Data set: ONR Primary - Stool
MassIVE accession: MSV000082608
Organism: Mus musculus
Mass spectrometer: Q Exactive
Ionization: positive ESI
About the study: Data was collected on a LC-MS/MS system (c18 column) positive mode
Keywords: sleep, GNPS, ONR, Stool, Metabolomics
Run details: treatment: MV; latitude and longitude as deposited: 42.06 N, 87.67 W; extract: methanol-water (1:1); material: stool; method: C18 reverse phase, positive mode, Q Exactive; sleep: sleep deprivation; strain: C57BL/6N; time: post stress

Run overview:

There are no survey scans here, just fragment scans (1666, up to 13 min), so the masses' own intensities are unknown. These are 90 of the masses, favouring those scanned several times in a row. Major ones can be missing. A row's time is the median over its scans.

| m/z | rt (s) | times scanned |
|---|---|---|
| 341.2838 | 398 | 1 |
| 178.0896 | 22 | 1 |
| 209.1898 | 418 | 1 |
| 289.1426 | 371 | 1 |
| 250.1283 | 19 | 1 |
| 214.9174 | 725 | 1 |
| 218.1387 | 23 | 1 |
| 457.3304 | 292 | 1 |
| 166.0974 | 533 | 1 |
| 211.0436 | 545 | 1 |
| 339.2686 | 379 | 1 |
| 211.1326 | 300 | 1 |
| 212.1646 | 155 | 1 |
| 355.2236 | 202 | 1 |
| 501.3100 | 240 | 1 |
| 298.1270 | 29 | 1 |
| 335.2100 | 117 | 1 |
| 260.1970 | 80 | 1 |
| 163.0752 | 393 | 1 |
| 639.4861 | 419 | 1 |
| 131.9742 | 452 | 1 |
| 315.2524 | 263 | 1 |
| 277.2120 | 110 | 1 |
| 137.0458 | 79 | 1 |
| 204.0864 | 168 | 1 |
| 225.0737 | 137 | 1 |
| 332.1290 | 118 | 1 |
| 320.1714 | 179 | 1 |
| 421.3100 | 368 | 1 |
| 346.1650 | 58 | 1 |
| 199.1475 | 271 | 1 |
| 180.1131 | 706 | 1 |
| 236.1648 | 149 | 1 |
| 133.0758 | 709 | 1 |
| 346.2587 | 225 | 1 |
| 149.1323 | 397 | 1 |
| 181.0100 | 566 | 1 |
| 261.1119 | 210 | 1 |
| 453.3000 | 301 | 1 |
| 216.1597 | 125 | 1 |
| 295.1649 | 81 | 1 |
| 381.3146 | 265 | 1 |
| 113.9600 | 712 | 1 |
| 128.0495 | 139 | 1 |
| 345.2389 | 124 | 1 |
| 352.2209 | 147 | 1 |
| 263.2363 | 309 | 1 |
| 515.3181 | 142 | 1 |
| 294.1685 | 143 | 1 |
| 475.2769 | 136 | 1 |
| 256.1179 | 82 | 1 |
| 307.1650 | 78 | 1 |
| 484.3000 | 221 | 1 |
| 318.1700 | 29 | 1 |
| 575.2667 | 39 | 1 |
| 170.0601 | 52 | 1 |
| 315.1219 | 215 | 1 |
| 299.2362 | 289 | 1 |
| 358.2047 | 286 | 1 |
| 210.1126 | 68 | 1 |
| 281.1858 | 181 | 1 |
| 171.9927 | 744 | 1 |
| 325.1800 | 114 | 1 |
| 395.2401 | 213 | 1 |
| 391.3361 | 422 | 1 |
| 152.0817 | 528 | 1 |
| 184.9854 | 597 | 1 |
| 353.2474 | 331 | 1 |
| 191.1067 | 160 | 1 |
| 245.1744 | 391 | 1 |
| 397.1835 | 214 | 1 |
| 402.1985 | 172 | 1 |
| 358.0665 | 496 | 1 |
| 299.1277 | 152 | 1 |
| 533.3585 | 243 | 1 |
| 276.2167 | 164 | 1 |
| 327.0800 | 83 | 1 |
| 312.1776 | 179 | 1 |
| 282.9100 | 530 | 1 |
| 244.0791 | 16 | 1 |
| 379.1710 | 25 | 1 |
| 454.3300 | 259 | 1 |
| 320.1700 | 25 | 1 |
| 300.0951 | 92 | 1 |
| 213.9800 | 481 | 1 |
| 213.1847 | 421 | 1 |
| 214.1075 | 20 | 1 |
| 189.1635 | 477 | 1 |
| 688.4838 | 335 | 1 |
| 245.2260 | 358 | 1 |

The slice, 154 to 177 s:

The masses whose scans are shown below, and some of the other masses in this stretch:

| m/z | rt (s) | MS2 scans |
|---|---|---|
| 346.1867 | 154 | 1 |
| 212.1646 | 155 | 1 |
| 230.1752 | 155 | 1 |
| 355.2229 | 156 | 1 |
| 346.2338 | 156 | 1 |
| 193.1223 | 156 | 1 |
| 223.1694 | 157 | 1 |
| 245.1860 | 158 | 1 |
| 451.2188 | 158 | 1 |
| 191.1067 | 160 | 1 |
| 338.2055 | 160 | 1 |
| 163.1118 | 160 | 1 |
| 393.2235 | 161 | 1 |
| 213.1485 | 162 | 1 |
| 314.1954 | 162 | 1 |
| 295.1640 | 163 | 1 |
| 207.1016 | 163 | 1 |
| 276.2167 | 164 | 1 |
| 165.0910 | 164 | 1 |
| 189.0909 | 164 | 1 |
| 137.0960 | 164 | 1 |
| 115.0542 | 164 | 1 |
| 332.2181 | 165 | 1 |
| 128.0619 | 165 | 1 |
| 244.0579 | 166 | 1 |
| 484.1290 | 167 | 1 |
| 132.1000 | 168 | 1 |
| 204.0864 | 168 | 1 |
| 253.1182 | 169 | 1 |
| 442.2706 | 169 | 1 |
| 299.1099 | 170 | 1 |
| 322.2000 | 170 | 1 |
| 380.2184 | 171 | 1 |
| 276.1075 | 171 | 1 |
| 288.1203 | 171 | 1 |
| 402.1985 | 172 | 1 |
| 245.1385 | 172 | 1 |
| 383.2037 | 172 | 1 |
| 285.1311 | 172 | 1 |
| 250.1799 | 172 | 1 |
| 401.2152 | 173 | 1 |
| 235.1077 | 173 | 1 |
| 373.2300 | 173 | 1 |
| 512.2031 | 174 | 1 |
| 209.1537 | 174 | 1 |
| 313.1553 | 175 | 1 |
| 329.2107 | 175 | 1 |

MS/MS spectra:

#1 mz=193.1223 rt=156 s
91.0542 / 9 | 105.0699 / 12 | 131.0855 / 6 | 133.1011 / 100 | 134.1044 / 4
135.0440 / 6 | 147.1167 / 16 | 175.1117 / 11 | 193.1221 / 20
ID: Level 3: related to the [M+H-H2O]+ ion of Methyl jasmonate, CCC=CCC1C(=O)CCC1CC(=O)OC, with -CH2 (-14.0157 Da). 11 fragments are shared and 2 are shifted. Ion formula C12H17O2+. Treat the relationship as a lead only.
Fragment ions: 91.0542 C7H7+ (C5H10O2 lost); 105.0699 C8H9+ (C4H8O2 lost); 131.0855 C10H11+ (C2H6O2 lost); 133.1011 C10H13+ (C2H4O2 lost); 147.1167 C11H15+ (CH2O2 lost); 175.1117 C12H15O+ (H2O lost); 193.1221 precursor

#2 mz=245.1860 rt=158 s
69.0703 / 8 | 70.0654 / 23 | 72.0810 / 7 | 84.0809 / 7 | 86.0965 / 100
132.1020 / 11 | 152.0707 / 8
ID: Tentative: H-Leu-Ile-OH (C12H24N2O3, [M+H]+), CCC(C)C(NC(=O)C(N)CC(C)C)C(=O)O, or a close isomer. Alternative with the same formula: Leucylleucine (CC(C)CC(N)C(=O)NC(CC(C)C)C(=O)O). Class: Carboxylic acids and derivatives.
Fragment ions: 69.0703 C5H9+ (C7H16N2O3 lost); 70.0654 C4H8N+ (C8H17NO3 lost); 72.0810 C4H10N+ (C8H15NO3 lost); 84.0809 C5H10N+ (C7H15NO3 lost); 86.0965 C5H12N+ (C7H13NO3 lost); 132.1020 C6H14NO2+ (C6H11NO lost)

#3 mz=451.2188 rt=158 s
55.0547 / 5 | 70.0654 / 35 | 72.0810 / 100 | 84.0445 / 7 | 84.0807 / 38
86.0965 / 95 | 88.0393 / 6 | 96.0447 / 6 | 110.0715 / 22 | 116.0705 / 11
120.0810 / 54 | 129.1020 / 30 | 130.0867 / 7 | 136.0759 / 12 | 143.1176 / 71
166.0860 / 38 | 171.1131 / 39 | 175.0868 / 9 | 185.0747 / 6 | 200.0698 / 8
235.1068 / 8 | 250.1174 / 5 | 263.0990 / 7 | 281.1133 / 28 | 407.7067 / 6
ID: C21H31N4O7+; most likely C21H30N4O7 as [M+H]+. No structure assigned. Confidence 0.97.
Fragment ions: 55.0547 C4H7+; 70.0654 C4H8N+; 72.0810 C4H10N+; 84.0445 C4H6NO+; 84.0807 C5H10N+; 86.0965 C5H12N+; 88.0393 C3H6NO2+; 96.0447 C5H6NO+; 110.0715 C5H8N3+; 116.0705 C5H10NO2+; 120.0810 C8H10N+; 129.1020 C6H13N2O+; 130.0867 C6H12NO2+; 136.0759 C8H10NO+; 143.1176 C7H15N2O+; 166.0860 C9H12NO2+; 171.1131 C8H15N2O2+; 175.0868 C10H11N2O+; 200.0698 C12H10NO2+; 235.1068 C12H15N2O3+; 250.1174 C12H16N3O3+; 263.0990 C8H15N4O6+ (C13H16O lost); 281.1133 C13H17N2O5+ (C8H14N2O2 lost)

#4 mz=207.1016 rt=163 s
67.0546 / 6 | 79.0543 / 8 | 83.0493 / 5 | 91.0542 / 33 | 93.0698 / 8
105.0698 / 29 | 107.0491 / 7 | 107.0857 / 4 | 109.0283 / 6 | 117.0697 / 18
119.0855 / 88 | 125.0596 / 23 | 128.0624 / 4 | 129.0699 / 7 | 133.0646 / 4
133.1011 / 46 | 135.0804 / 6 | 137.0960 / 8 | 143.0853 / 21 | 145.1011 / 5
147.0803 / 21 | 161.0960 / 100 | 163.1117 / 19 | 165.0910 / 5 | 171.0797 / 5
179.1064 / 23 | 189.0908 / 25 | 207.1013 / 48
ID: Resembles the [M+H]+ spectrum of 2-Methyl-3-methoxy-4-phenylbutyric acid (COC(Cc1ccccc1)C(C)C(=O)O, m/z 209.1172); the precursor differs by -H2. 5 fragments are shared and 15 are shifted. So [M+H]+ of C12H14O3. Treat the relationship as a lead only.
Fragment ions: 67.0546 C5H7+ (C7H8O3 lost); 79.0543 C6H7+ (C6H8O3 lost); 83.0493 C5H7O+ (C7H8O2 lost); 91.0542 C7H7+ (C5H8O3 lost); 93.0698 C7H9+ (C5H6O3 lost); 105.0698 C8H9+ (C4H6O3 lost); 107.0491 C7H7O+ (C5H8O2 lost); 107.0857 C8H11+ (C4H4O3 lost); 117.0697 C9H9+ (C3H6O3 lost); 119.0855 C9H11+ (C3H4O3 lost); 129.0699 C10H9+ (C2H6O3 lost); 133.1011 C10H13+ (C2H2O3 lost); 143.0853 C11H11+ (CH2O2 + H2O lost); 145.1011 C11H13+ (CH2O3 lost); 147.0803 C10H11O+ (C2H4O2 lost); 161.0960 C11H13O+ (CH2O2 lost); 163.1117 C11H15O+ (CO2 lost); 165.0910 C10H13O2+ (C2H2O lost); 171.0797 C12H11O+ (2 H2O lost); 179.1064 C11H15O2+ (CO lost); 189.0908 C12H13O2+ (H2O lost); 207.1013 precursor

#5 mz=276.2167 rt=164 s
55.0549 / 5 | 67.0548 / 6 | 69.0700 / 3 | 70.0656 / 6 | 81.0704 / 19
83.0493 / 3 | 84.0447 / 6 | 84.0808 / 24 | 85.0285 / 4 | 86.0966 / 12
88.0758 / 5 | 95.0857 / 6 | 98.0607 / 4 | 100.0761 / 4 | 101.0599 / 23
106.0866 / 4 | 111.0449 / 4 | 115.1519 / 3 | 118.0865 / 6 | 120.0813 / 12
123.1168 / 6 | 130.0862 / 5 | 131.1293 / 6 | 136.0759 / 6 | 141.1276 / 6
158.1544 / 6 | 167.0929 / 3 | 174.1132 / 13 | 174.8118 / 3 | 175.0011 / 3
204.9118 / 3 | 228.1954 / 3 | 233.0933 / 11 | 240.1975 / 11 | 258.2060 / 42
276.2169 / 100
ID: Tentative composition C14H30NO4+. Confidence 0.66.
Fragment ions: 55.0549 C4H7+; 67.0548 C5H7+; 69.0700 C5H9+; 70.0656 C4H8N+; 81.0704 C6H9+; 83.0493 C5H7O+; 84.0447 C4H6NO+; 84.0808 C5H10N+ (C9H20O4 lost); 85.0285 C4H5O2+; 86.0966 C5H12N+ (C9H18O4 lost); 88.0758 C4H10NO+ (C10H20O3 lost); 95.0857 C7H11+; 98.0607 C5H8NO+; 100.0761 C5H10NO+ (C9H20O3 lost); 101.0599 C5H9O2+ (C9H21NO2 lost); 106.0866 C4H12NO2+ (C10H18O2 lost); 111.0449 C6H7O2+; 118.0865 C5H12NO2+ (C9H18O2 lost); 120.0813 C8H10N+; 123.1168 C9H15+; 130.0862 C6H12NO2+ (C8H18O2 lost); 136.0759 C8H10NO+; 141.1276 C9H17O+ (C5H13NO3 lost); 158.1544 C9H20NO+ (C5H10O3 lost); 174.1132 C8H16NO3+ (C6H14O lost); 228.1954 C13H26NO2+ (CH4O2 lost); 258.2060 C14H28NO3+ (H2O lost); 276.2169 precursor

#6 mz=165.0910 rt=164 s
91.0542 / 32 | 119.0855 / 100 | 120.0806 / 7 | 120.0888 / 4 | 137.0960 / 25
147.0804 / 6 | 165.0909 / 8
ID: Composition C10H13O2+; not identified further. Confidence 1.00.
Fragment ions: 91.0542 C7H7+ (C3H6O2 lost); 119.0855 C9H11+ (CH2O2 lost); 137.0960 C9H13O+ (CO lost); 147.0804 C10H11O+ (H2O lost); 165.0909 precursor

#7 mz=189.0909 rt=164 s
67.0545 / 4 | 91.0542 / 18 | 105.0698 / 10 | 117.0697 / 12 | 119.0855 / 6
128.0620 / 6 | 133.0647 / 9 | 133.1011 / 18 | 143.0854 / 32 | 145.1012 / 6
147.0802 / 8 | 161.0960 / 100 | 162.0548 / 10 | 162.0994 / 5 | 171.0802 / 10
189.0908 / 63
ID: Elutes with scan 4, and together they fit one molecule, C12H14O3, as [M+H]+ there and [M+H-H2O]+ here. The ion is then C12H13O2+.
Fragment ions: 67.0545 C5H7+ (C7H6O2 lost); 91.0542 C7H7+ (C5H6O2 lost); 105.0698 C8H9+ (C4H4O2 lost); 117.0697 C9H9+ (C3H4O2 lost); 119.0855 C9H11+ (C3H2O2 lost); 133.0647 C9H9O+ (C3H4O lost); 133.1011 C10H13+ (C2O2 lost); 143.0854 C11H11+ (CH2O2 lost); 145.1012 C11H13+ (CO2 lost); 147.0802 C10H11O+ (C2H2O lost); 161.0960 C11H13O+ (CO lost); 171.0802 C12H11O+ (H2O lost); 189.0908 precursor

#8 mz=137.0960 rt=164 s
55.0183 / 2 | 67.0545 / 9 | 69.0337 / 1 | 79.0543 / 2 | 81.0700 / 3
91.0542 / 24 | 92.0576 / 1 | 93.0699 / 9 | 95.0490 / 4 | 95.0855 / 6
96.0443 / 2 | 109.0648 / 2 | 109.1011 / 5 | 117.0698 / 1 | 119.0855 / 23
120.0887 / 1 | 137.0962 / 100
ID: Composition C9H13O+; not identified further. Confidence 0.99.
Fragment ions: 55.0183 C3H3O+ (C6H10 lost); 67.0545 C5H7+ (C4H6O lost); 69.0337 C4H5O+ (C5H8 lost); 79.0543 C6H7+ (C3H6O lost); 81.0700 C6H9+ (C3H4O lost); 91.0542 C7H7+ (C2H6O lost); 93.0699 C7H9+ (C2H4O lost); 95.0490 C6H7O+ (C3H6 lost); 95.0855 C7H11+ (C2H2O lost); 109.0648 C7H9O+ (C2H4 lost); 109.1011 C8H13+ (CO lost); 119.0855 C9H11+ (H2O lost); 137.0962 precursor

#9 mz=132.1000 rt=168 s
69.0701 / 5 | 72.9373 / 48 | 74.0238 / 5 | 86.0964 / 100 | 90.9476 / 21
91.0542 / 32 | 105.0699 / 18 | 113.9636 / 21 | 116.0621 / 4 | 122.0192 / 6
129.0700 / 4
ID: C6H14NO2+; most likely C6H13NO2 as [M+H]+. No structure assigned.

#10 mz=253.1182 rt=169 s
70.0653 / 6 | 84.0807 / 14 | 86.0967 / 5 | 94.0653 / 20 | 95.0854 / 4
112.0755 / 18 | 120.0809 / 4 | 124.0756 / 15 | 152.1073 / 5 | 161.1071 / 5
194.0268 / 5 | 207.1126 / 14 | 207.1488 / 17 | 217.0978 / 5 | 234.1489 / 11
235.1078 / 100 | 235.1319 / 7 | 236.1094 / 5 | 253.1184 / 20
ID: C12H17N2O4+; most likely C12H16N2O4 as [M+H]+. No structure assigned. Confidence 0.73.
Ranked candidates for C12H16N2O4 [M+H]+: 3-ethyl-2,5-pyrazinedipropanoic acid, CCc1nc(CCC(=O)O)cnc1CCC(=O)O 44%; Cc1nc(CCC(=O)O)c(C)nc1CCC(=O)O 7%; O=C(O)CCCc1cnc(CCCC(=O)O)cn1 (in silico) 4%; other 45%
Fragment ions: 70.0653 C4H8N+ (C8H9NO4 lost); 84.0807 C5H10N+ (C7H7NO4 lost); 86.0967 C5H12N+ (C7H5NO4 lost); 94.0653 C6H8N+ (C6H9NO4 lost); 95.0854 C7H11+ (C5H6N2O4 lost); 112.0755 C6H10NO+ (C6H7NO3 lost); 120.0809 C8H10N+ (C4H7NO4 lost); 124.0756 C7H10NO+ (C5H7NO3 lost); 152.1073 C9H14NO+ (C3H3NO3 lost); 161.1071 C10H13N2+ (C2H4O4 lost); 207.1126 C11H15N2O2+ (CH2O2 lost); 217.0978 C12H13N2O2+ (2 H2O lost); 235.1078 C12H15N2O3+ (H2O lost); 253.1184 precursor

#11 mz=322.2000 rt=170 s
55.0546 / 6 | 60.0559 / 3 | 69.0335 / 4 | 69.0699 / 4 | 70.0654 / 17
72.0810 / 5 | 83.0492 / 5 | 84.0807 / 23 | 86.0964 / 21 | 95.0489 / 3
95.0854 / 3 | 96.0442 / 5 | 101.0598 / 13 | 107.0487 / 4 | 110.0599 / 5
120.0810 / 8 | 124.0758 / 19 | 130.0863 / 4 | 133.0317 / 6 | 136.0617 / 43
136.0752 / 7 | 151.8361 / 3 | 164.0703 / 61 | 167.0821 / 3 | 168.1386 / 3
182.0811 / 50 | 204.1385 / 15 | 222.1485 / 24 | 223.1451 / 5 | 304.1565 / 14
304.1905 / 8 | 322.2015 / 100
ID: Composition C18H28NO4+; not identified further. Confidence 0.96.
Fragment ions: 55.0546 C4H7+; 69.0335 C4H5O+; 69.0699 C5H9+; 70.0654 C4H8N+; 72.0810 C4H10N+; 83.0492 C5H7O+; 84.0807 C5H10N+; 86.0964 C5H12N+; 95.0489 C6H7O+; 95.0854 C7H11+; 96.0442 C5H6NO+; 101.0598 C5H9O2+; 107.0487 C7H7O+; 110.0599 C6H8NO+; 120.0810 C8H10N+; 124.0758 C7H10NO+ (C11H18O3 lost); 130.0863 C6H12NO2+ (C12H16O2 lost); 136.0752 C8H10NO+ (C10H18O3 lost); 164.0703 C9H10NO2+ (C9H18O2 lost); 168.1386 C10H18NO+ (C8H10O3 lost); 182.0811 C9H12NO3+ (C9H16O lost); 204.1385 C13H18NO+ (C5H10O3 lost); 222.1485 C13H20NO2+ (C5H8O2 lost); 304.1905 C18H26NO3+ (H2O lost); 322.2015 precursor

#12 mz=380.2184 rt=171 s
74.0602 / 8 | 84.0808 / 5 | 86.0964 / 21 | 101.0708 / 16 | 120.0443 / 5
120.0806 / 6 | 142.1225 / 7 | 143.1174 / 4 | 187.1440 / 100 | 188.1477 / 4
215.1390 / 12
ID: C19H30N3O5+; most likely C19H29N3O5 as [M+H]+. No structure assigned. Confidence 1.00. Likely class: Polypeptides.
Ranked candidates for C19H29N3O5 [M+H]+: Thr-Ile-Phe, CCC(C)C(NC(=O)C(N)C(C)O)C(=O)NC(Cc1ccccc1)C(=O)O 44%; Thr-Leu-Phe, CC(C)CC(NC(=O)C(N)C(C)O)C(=O)NC(Cc1ccccc1)C(=O)O 7%; other 49%
Fragment ions: 74.0602 C3H8NO+; 84.0808 C5H10N+; 86.0964 C5H12N+; 101.0708 C4H9N2O+; 120.0443 C7H6NO+; 120.0806 C8H10N+; 142.1225 C8H16NO+; 143.1174 C7H15N2O+; 187.1440 C9H19N2O2+ (C10H11NO3 lost); 215.1390 C10H19N2O3+ (C9H11NO2 lost)

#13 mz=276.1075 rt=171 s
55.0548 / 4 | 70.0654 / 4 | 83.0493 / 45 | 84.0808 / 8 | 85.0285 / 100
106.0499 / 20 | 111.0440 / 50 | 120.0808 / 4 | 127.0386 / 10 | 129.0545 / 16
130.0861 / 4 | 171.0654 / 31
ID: Composition C11H18NO7+; not identified further. Confidence 0.99.
Fragment ions: 55.0548 C4H7+; 70.0654 C4H8N+; 83.0493 C5H7O+ (C6H11NO6 lost); 84.0808 C5H10N+ (C6H8O7 lost); 85.0285 C4H5O2+ (C7H13NO5 lost); 106.0499 C3H8NO3+ (C8H10O4 lost); 111.0440 C6H7O2+ (C5H11NO5 lost); 120.0808 C8H10N+ (C3H8O7 lost); 127.0386 C6H7O3+ (C5H11NO4 lost); 129.0545 C6H9O3+ (C5H9NO4 lost); 130.0861 C6H12NO2+ (C5H6O5 lost); 171.0654 C8H11O4+ (C3H7NO3 lost)

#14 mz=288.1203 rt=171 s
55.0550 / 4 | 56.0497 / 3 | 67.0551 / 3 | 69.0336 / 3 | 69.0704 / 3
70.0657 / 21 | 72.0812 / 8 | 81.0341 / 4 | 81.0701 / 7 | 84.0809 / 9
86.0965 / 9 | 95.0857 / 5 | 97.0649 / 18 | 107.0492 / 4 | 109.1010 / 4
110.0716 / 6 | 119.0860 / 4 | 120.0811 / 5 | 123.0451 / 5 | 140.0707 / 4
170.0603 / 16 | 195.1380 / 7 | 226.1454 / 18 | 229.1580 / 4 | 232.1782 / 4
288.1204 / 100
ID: Composition C14H19NNaO4+; not identified further. This ion alone may not settle the call. Confidence 0.94.
Fragment ions: 55.0550 C4H7+; 56.0497 C3H6N+; 67.0551 C5H7+; 69.0336 C4H5O+; 69.0704 C5H9+; 70.0657 C4H8N+; 72.0812 C4H10N+; 81.0341 C5H5O+; 81.0701 C6H9+; 84.0809 C5H10N+; 86.0965 C5H12N+; 95.0857 C7H11+ (C7H8NNaO4 lost); 97.0649 C6H9O+ (C8H10NNaO3 lost); 107.0492 C7H7O+ (C7H12NNaO3 lost); 109.1010 C8H13+ (C6H6NNaO4 lost); 119.0860 C9H11+ (C5H8NNaO4 lost); 120.0811 C8H10N+ (C6H9NaO4 lost); 140.0707 C7H10NO2+ (C7H9NaO2 lost); 170.0603 C11H8NO+; 195.1380 C12H19O2+ (C2NNaO2 lost); 288.1204 precursor

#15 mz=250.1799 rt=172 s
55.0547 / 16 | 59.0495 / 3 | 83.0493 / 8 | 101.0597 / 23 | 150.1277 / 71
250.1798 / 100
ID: Composition C15H24NO2+; not identified further. Possibly formed in the source. Confidence 1.00.
Fragment ions: 55.0547 C4H7+ (C11H17NO2 lost); 59.0495 C3H7O+ (C12H17NO lost); 83.0493 C5H7O+ (C10H17NO lost); 101.0597 C5H9O2+ (C10H15N lost); 150.1277 C10H16N+ (C5H8O2 lost); 250.1798 precursor

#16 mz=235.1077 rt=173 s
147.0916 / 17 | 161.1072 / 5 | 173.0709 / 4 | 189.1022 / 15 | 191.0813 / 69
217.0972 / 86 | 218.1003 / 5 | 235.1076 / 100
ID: Composition C12H15N2O3+; not identified further. Confidence 1.00.
Fragment ions: 147.0916 C9H11N2+ (C3H4O3 lost); 161.1072 C10H13N2+ (C2H2O3 lost); 173.0709 C10H9N2O+ (C2H6O2 lost); 189.1022 C11H13N2O+ (CH2O2 lost); 191.0813 C10H11N2O2+ (C2H4O lost); 217.0972 C12H13N2O2+ (H2O lost); 235.1076 precursor

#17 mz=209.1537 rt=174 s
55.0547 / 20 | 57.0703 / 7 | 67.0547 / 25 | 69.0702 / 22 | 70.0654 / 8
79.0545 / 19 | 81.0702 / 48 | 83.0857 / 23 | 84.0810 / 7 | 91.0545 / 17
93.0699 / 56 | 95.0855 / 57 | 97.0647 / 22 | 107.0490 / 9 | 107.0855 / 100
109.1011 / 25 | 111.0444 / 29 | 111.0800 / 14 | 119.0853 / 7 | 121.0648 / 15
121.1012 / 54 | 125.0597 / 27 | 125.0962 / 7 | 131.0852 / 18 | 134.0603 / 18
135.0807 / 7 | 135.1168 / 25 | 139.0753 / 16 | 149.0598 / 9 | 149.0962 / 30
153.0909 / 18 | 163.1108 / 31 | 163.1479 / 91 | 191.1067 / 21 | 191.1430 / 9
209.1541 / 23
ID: Composition C13H21O2+; not identified further. Confidence 1.00.
Fragment ions: 55.0547 C4H7+ (C9H14O2 lost); 57.0703 C4H9+ (C9H12O2 lost); 67.0547 C5H7+ (C8H14O2 lost); 69.0702 C5H9+ (C8H12O2 lost); 79.0545 C6H7+ (C7H14O2 lost); 81.0702 C6H9+ (C7H12O2 lost); 83.0857 C6H11+ (C7H10O2 lost); 91.0545 C7H7+ (C6H14O2 lost); 93.0699 C7H9+ (C6H12O2 lost); 95.0855 C7H11+ (C6H10O2 lost); 97.0647 C6H9O+ (C7H12O lost); 107.0490 C7H7O+ (C6H14O lost); 107.0855 C8H11+ (C5H10O2 lost); 109.1011 C8H13+ (C5H8O2 lost); 111.0444 C6H7O2+ (C7H14 lost); 111.0800 C7H11O+ (C6H10O lost); 119.0853 C9H11+ (C4H10O2 lost); 121.0648 C8H9O+ (C5H12O lost); 121.1012 C9H13+ (C4H8O2 lost); 125.0597 C7H9O2+ (C6H12 lost); 125.0962 C8H13O+ (C5H8O lost); 131.0852 C10H11+; 135.0807 C9H11O+ (C4H10O lost); 135.1168 C10H15+ (C3H6O2 lost); 139.0753 C8H11O2+ (C5H10 lost); 149.0962 C10H13O+ (C3H8O lost); 153.0909 C9H13O2+ (C4H8 lost); 163.1108 C11H15O+ (C2H6O lost); 163.1479 C12H19+ (CH2O2 lost); 191.1430 C13H19O+ (H2O lost); 209.1541 precursor

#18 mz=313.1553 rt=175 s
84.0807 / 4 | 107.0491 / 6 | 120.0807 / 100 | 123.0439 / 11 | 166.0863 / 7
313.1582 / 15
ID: Phe-Phe, NC(Cc1ccccc1)C(=O)NC(Cc1ccccc1)C(=O)O or a close isomer (C18H20N2O3, [M+H]+). Confidence 0.92. Likely class: Carboxylic acids and derivatives.
Fragment ions: 84.0807 C5H10N+; 107.0491 C7H7O+; 120.0807 C8H10N+ (C10H11NO3 lost); 123.0439 C7H7O2+ (C11H14N2O lost); 166.0863 C9H12NO2+ (C9H9NO lost); 313.1582 precursor

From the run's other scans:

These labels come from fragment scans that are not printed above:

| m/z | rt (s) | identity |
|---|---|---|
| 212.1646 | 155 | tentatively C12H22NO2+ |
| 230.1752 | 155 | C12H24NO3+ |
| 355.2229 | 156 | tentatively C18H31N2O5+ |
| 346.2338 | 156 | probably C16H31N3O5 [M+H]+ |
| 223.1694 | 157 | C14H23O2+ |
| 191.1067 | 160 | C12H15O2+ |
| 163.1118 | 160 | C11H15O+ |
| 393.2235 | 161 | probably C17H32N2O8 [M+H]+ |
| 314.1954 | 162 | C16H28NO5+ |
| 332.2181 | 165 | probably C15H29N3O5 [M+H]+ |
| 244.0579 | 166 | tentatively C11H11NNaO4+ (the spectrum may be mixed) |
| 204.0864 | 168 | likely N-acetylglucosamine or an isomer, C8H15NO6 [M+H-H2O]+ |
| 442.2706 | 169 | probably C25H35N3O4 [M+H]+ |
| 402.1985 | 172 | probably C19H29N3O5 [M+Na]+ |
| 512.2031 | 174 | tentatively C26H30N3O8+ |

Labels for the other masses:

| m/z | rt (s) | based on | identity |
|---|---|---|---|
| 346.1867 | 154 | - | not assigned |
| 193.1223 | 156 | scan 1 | C12H17O2+ |
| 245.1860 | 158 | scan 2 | tentatively H-Leu-Ile-OH or an isomer, C12H24N2O3 [M+H]+ |
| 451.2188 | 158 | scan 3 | probably C21H30N4O7 [M+H]+ |
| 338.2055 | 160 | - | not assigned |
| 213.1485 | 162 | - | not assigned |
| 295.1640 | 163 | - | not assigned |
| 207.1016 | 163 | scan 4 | probably C12H14O3 [M+H]+ |
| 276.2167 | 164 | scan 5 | tentatively C14H30NO4+ |
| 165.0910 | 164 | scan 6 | C10H13O2+ |
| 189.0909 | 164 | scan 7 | C12H13O2+ |
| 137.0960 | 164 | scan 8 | C9H13O+ |
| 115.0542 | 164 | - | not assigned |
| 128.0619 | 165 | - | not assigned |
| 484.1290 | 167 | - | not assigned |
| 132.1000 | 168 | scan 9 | probably C6H13NO2 [M+H]+ |
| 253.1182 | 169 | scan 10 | probably C12H16N2O4 [M+H]+ |
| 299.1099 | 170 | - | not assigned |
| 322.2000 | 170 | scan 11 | C18H28NO4+ |
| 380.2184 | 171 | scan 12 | probably C19H29N3O5 [M+H]+ |
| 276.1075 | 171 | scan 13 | C11H18NO7+ |
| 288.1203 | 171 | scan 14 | probably C14H19NNaO4+ |
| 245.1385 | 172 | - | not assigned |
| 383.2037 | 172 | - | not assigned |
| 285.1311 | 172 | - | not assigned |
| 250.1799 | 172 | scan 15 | C15H24NO2+ |
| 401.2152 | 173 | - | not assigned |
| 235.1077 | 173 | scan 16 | C12H15N2O3+ |
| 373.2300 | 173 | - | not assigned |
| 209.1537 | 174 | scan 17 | C13H21O2+ |
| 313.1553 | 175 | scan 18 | Phe-Phe or an isomer, C18H20N2O3 [M+H]+ |
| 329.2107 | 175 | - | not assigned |